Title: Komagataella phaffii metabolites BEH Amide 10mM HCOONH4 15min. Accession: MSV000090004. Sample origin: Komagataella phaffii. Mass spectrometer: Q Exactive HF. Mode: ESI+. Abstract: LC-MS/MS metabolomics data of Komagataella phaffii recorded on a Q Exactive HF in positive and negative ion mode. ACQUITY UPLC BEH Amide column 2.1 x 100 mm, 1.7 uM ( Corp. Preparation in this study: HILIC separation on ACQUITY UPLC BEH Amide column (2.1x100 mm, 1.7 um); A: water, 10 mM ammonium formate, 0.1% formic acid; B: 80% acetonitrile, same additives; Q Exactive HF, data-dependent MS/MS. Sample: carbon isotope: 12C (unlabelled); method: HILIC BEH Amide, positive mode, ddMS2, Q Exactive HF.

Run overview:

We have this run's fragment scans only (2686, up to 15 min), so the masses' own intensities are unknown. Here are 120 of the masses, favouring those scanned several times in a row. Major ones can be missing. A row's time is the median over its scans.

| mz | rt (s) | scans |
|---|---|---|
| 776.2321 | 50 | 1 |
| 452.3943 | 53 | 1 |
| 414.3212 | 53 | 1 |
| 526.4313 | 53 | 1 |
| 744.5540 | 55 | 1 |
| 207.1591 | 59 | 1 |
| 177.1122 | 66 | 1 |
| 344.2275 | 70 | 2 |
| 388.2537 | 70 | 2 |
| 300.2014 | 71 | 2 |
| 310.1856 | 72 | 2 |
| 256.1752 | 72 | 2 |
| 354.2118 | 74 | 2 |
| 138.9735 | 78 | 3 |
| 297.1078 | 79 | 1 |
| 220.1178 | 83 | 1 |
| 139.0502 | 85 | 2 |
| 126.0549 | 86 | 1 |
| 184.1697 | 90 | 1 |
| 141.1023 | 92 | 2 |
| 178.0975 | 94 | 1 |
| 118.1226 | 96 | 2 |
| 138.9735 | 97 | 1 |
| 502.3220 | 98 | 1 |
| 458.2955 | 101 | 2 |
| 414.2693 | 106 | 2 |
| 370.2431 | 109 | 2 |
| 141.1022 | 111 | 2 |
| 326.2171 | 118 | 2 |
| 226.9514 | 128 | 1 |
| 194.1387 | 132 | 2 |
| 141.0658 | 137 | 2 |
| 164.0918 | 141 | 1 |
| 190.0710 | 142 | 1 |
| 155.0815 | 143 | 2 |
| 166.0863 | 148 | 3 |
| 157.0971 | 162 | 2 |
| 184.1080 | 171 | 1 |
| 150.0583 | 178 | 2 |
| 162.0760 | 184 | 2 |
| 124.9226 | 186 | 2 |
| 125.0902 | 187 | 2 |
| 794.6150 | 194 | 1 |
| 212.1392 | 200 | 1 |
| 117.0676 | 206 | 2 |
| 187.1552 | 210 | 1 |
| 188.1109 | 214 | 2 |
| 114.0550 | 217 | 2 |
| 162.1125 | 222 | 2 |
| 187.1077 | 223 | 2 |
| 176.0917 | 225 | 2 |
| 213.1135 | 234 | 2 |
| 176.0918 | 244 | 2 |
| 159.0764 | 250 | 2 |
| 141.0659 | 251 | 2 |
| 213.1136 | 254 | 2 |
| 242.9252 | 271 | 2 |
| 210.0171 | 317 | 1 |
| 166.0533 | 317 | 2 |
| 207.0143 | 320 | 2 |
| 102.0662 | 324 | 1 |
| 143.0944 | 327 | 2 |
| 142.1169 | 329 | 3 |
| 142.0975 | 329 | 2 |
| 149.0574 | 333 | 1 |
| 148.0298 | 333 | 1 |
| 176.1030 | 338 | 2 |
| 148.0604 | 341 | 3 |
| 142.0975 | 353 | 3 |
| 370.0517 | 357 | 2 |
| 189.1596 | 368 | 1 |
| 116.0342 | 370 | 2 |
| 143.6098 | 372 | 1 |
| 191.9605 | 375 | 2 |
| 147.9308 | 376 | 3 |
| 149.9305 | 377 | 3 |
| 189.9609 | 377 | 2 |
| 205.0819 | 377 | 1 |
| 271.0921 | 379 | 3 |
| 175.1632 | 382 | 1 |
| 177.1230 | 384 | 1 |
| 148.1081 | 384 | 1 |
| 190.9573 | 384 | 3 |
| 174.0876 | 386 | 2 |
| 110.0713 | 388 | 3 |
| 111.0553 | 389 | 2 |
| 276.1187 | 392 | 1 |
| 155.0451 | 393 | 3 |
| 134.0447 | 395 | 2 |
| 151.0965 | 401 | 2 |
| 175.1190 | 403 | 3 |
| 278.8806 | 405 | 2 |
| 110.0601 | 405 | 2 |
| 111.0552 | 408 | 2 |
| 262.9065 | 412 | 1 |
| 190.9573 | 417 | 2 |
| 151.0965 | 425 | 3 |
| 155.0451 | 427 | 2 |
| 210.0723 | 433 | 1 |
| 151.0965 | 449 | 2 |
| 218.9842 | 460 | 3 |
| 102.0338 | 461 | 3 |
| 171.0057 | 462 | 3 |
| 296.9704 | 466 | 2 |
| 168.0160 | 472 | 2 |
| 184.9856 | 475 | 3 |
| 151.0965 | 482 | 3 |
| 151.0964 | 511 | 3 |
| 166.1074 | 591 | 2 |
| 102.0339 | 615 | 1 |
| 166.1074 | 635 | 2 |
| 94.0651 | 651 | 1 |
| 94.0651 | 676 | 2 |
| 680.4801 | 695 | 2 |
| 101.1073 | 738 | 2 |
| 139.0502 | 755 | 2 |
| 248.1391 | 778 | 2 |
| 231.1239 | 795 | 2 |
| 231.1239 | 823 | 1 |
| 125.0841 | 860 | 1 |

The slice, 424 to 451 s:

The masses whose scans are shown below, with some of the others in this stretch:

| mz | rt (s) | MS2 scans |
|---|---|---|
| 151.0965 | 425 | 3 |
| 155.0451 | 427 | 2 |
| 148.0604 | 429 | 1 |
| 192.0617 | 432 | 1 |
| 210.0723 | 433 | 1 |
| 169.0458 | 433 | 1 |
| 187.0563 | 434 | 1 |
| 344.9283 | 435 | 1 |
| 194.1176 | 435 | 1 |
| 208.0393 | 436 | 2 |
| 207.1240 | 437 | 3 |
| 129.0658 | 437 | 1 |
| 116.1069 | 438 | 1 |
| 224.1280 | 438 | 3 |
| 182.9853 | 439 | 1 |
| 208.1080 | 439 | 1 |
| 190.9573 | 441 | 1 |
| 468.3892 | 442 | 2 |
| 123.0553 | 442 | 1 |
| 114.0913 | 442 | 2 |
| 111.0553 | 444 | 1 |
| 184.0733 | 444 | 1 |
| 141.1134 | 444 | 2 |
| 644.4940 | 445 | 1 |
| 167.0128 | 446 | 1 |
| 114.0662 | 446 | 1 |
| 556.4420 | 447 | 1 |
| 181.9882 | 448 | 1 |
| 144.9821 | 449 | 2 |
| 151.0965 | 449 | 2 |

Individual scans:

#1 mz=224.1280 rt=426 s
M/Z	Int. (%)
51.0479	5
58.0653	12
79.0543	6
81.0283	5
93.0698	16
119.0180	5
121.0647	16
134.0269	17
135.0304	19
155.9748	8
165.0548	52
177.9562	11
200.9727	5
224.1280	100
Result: The ion is C12H18NO3+.
Peak formulas, by exact mass: 58.0653 C3H8N+; 79.0543 C6H7+; 93.0698 C7H9+; 121.0647 C8H9O+; 165.0548 C9H9O3+ loss of C3H9N; 224.1280 precursor

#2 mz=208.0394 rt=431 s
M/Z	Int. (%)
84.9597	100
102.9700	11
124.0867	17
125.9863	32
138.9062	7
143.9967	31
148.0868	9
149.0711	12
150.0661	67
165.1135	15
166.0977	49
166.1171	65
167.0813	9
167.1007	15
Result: No confident match or formula.

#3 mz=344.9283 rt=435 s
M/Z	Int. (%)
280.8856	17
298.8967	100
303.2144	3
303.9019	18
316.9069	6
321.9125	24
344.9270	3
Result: Likely inorganic or metal-containing ion.

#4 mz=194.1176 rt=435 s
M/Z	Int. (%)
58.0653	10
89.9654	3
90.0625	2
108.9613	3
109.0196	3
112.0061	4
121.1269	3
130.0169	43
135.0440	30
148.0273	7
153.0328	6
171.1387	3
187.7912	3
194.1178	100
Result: Best ion formula, uncertain: C11H16NO2+.

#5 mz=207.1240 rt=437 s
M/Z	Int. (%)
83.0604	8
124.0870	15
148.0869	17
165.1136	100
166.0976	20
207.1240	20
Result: Ion C10H15N4O+, likely [M+H]+ of C10H14N4O; structure open.
Peak formulas, by exact mass: 83.0604 C4H7N2+; 124.0870 C6H10N3+ loss of C4H5NO; 148.0869 C8H10N3+ loss of C2H5NO; 165.1136 C8H13N4+ loss of C2H2O; 166.0976 C8H12N3O+ loss of C2H3N; 207.1240 precursor

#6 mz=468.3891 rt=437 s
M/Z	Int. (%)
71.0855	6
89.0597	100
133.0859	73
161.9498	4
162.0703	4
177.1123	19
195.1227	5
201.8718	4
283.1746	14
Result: Ion C24H54NO7+, likely [M+NH4]+ of C24H50O7; structure open. Likely class: Organooxygen compounds.
Peak formulas, by exact mass: 71.0855 C5H11+; 195.1227 C8H19O5+; 283.1746 C12H27O7+
Chance of each structure for C24H50O7 [M+NH4]+: 9% Hexaethylene glycol monododecyl ether, CCCCCCCCCCCCOCCOCCOCCOCCOCCOCCO; 5% CCCCCCCCCCC(C)OCCOCCOCCOCCOCCOCCO (in silico); 4% CCCCCCCC(CCCC)OCCOCCOCCOCCOCCOCCO; 82% not listed

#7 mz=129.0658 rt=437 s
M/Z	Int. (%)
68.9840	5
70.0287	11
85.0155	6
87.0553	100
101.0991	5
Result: Ion C5H9N2O2+, likely [M+H]+ of C5H8N2O2; structure open.
Peak formulas, by exact mass: 70.0287 C3H4NO+ loss of C2H5NO; 87.0553 C3H7N2O+ loss of C2H2O
Chance of each structure for C5H8N2O2 [M+H]+: 28% 1-acetylimidazolidin-2-one, CC(=O)N1CCNC1=O; 72% not listed

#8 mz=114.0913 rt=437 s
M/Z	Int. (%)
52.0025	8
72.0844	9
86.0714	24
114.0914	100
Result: Best ion formula, uncertain: C6H12NO+.

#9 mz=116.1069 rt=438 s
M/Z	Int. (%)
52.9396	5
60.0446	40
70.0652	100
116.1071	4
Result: The ion is C6H14NO+.
Peak formulas, by exact mass: 60.0446 C2H6NO+ loss of C4H8; 70.0652 C4H8N+ loss of C2H6O; 116.1071 precursor

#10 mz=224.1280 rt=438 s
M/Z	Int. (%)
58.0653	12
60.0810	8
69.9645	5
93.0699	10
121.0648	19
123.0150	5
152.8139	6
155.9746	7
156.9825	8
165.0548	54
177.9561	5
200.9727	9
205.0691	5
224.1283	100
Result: The ion is C12H18NO3+.
Peak formulas, by exact mass: 58.0653 C3H8N+; 60.0810 C3H10N+; 93.0699 C7H9+; 121.0648 C8H9O+; 165.0548 C9H9O3+ loss of C3H9N; 224.1283 precursor

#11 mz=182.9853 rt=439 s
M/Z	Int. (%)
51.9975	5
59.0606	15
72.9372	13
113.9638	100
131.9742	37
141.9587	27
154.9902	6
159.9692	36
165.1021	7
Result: Likely inorganic or metal-containing ion.

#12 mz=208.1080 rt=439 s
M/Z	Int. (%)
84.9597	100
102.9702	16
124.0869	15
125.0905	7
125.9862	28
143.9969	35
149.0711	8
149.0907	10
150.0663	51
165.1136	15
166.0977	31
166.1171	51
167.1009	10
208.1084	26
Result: Ion C10H14N3O2+, likely [M+H]+ of C10H13N3O2; structure open. Much of the strong signal is not assigned to this ion.

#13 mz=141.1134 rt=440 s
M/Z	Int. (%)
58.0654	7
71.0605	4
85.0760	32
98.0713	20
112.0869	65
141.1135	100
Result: C6H12N4, seen as [M+H]+. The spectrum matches Methenamine, C1N2CN3CN1CN(C2)C3 (MSI level 2). Isomers are not excluded. Belongs to Organoheterocyclic compounds > Triazinanes.
Peak formulas, by exact mass: 58.0654 C3H8N+ loss of C3H5N3; 71.0605 C3H7N2+ loss of C3H6N2; 85.0760 C4H9N2+ loss of C2H4N2; 98.0713 C4H8N3+ loss of C2H5N; 112.0869 C5H10N3+ loss of CH3N; 141.1135 precursor

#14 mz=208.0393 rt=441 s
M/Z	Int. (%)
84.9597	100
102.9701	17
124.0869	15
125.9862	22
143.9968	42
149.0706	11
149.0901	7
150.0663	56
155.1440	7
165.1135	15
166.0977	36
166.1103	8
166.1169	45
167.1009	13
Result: Probably not a sample metabolite as such: calcium adduct ion, CaC7H10N3O2+. This scan alone may not settle the call.

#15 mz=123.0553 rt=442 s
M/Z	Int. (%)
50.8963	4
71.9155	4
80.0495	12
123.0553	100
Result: Ion C6H7N2O+, likely [M+H]+ of C6H6N2O; structure open.
Peak formulas, by exact mass: 80.0495 C5H6N+ loss of HNCO; 123.0553 precursor
Chance of each structure for C6H6N2O [M+H]+: 48% Nicotinamide, NC(=O)c1cccnc1; 8% Isonicotinamide, NC(=O)c1ccncc1; 8% 4H-pyrrolo[1,2-e][1,2,5]oxadiazine, C1=NOc2cccn2C1; 36% not listed

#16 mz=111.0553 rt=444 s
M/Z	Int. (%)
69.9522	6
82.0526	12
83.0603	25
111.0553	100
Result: Ion C5H7N2O+, likely [M+H]+ of C5H6N2O; structure open.
Peak formulas, by exact mass: 83.0603 C4H7N2+ loss of CO; 111.0553 precursor
Chance of each structure for C5H6N2O [M+H]+: 47% Imidazole-4-acetaldehyde, O=CCc1c[nH]cn1; 53% not listed

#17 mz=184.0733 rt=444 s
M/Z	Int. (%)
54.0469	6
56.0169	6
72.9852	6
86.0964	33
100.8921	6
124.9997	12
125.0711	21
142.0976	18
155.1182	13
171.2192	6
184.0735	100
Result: Best ion formula, uncertain: C5H15NO4P+.

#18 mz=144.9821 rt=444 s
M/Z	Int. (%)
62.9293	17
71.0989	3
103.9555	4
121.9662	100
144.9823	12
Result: Likely inorganic or metal-containing ion.

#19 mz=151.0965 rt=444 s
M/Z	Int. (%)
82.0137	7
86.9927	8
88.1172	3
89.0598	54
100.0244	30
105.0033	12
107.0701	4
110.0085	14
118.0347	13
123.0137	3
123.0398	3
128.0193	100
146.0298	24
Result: The ion is C6H15O4+. Much of the strong signal is not assigned to this ion.

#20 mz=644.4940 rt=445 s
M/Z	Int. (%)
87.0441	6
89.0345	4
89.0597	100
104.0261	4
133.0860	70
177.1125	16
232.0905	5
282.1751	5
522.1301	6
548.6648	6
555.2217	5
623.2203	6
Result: Ion C32H70NO11+, likely [M+NH4]+ of C32H66O11; structure open. Likely class: Organooxygen compounds.
Peak formulas, by exact mass: 87.0441 C4H7O2+; 89.0597 C4H9O2+; 133.0860 C6H13O3+; 177.1125 C8H17O4+
Chance of each structure for C32H66O11 [M+NH4]+: 20% CCCCCCCCCCCCOCCOCCOCCOCCOCCOCCOCCOCCOCCOCCO; 6% CC(C)CC(C)CC(CC(C)C)OCCOCCOCCOCCOCCOCCOCCOCCOCCOCCO; 4% CCCCCCCCCCC(C)OCCOCCOCCOCCOCCOCCOCCOCCOCCOCCO (in silico); 70% not listed

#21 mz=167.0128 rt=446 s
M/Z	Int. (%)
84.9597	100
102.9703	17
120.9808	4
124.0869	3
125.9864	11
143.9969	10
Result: Likely inorganic or metal-containing ion.

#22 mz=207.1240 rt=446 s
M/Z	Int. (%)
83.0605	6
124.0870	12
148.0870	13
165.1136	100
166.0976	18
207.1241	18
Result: Ion C10H15N4O+, likely [M+H]+ of C10H14N4O; structure open.
Peak formulas, by exact mass: 83.0605 C4H7N2+; 124.0870 C6H10N3+ loss of C4H5NO; 148.0870 C8H10N3+ loss of C2H5NO; 165.1136 C8H13N4+ loss of C2H2O; 166.0976 C8H12N3O+ loss of C2H3N; 207.1241 precursor

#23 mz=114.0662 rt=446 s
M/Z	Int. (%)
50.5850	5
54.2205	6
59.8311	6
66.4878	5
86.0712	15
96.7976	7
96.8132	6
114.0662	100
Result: Best ion formula, uncertain: C4H8N3O+. This scan alone may not settle the call.

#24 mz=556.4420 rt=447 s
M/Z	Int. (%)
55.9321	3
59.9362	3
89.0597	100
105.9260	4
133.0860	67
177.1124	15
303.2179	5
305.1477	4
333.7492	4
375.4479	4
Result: [M+NH4]+ of C28H58O9; a weak lead is Octaethylene glycol monododecyl ether, CCCCCCCCCCCCOCCOCCOCCOCCOCCOCCOCCOCCO or something close to it. Likely class: Organooxygen compounds.
Peak formulas, by exact mass: 89.0597 C4H9O2+; 133.0860 C6H13O3+; 177.1124 C8H17O4+
Chance of each structure for C28H58O9 [M+NH4]+: 41% Octaethylene glycol monododecyl ether, CCCCCCCCCCCCOCCOCCOCCOCCOCCOCCOCCOCCO; 59% not listed

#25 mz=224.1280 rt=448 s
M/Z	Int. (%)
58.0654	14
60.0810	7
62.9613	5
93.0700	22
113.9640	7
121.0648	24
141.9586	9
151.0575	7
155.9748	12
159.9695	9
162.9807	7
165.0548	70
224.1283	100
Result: The ion is C12H18NO3+.
Peak formulas, by exact mass: 58.0654 C3H8N+; 60.0810 C3H10N+; 93.0700 C7H9+; 121.0648 C8H9O+; 165.0548 C9H9O3+ loss of C3H9N; 224.1283 precursor

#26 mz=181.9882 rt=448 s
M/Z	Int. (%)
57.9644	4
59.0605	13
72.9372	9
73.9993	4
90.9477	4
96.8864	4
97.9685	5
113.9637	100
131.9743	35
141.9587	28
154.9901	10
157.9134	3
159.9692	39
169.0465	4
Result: Likely inorganic or metal-containing ion.

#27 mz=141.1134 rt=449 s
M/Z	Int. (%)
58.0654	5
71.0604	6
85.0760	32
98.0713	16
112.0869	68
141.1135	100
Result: Level 2: Methenamine | C6H12N4 | [M+H]+ | C1N2CN3CN1CN(C2)C3. Compound class: Organoheterocyclic compounds / Triazinanes.
Peak formulas, by exact mass: 58.0654 C3H8N+ loss of C3H5N3; 71.0604 C3H7N2+ loss of C3H6N2; 85.0760 C4H9N2+ loss of C2H4N2; 98.0713 C4H8N3+ loss of C2H5N; 112.0869 C5H10N3+ loss of CH3N; 141.1135 precursor

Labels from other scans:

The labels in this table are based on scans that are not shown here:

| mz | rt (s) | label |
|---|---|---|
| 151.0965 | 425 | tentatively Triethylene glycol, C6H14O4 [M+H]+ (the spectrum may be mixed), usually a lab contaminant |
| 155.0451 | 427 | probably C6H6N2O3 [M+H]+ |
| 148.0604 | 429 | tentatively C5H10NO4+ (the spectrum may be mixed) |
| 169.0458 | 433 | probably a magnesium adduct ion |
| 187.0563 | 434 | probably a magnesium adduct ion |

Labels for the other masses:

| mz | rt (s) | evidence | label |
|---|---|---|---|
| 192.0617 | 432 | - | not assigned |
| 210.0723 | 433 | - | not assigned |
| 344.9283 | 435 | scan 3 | probably an inorganic or metal-containing ion |
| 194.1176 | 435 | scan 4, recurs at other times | tentatively C11H16NO2+ (perhaps background, or a peak's tail) |
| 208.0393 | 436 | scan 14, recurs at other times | probably a calcium adduct ion (perhaps background, or a peak's tail) |
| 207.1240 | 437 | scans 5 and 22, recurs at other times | probably C10H14N4O [M+H]+ (perhaps background, or a peak's tail) |
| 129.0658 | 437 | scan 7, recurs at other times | probably C5H8N2O2 [M+H]+ (perhaps background, or a peak's tail) |
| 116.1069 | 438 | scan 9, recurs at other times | C6H14NO+ (perhaps background, or a peak's tail) |
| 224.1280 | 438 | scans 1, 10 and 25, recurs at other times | C12H18NO3+ (perhaps background, or a peak's tail) |
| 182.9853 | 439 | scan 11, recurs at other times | probably an inorganic or metal-containing ion (perhaps background, or a peak's tail) |
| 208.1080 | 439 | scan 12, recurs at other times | probably C10H13N3O2 [M+H]+ (the spectrum may be mixed) (perhaps background, or a peak's tail) |
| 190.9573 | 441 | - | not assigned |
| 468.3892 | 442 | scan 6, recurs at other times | probably C24H50O7 [M+NH4]+ (perhaps background, or a peak's tail) |
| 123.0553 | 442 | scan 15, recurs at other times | probably C6H6N2O [M+H]+ (perhaps background, or a peak's tail) |
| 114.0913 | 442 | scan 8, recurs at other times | tentatively C6H12NO+ (perhaps background, or a peak's tail) |
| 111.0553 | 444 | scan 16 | probably C5H6N2O [M+H]+ |
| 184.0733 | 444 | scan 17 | tentatively C5H15NO4P+ |
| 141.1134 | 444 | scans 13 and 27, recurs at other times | putatively Methenamine, C6H12N4 [M+H]+, usually a lab contaminant (perhaps background, or a peak's tail) |
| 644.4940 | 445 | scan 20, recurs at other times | probably C32H66O11 [M+NH4]+ (perhaps background, or a peak's tail) |
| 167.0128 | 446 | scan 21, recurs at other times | probably an inorganic or metal-containing ion (perhaps background, or a peak's tail) |
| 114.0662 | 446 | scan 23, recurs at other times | tentatively C4H8N3O+ (perhaps background, or a peak's tail) |
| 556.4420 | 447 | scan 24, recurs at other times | tentatively Octaethylene glycol monododecyl ether or an isomer, C28H58O9 [M+NH4]+, usually a lab contaminant (perhaps background, or a peak's tail) |
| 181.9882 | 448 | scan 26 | probably an inorganic or metal-containing ion |
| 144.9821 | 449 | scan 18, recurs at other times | probably an inorganic or metal-containing ion (perhaps background, or a peak's tail) |
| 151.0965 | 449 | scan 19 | probably C6H15O4+ (the spectrum may be mixed) |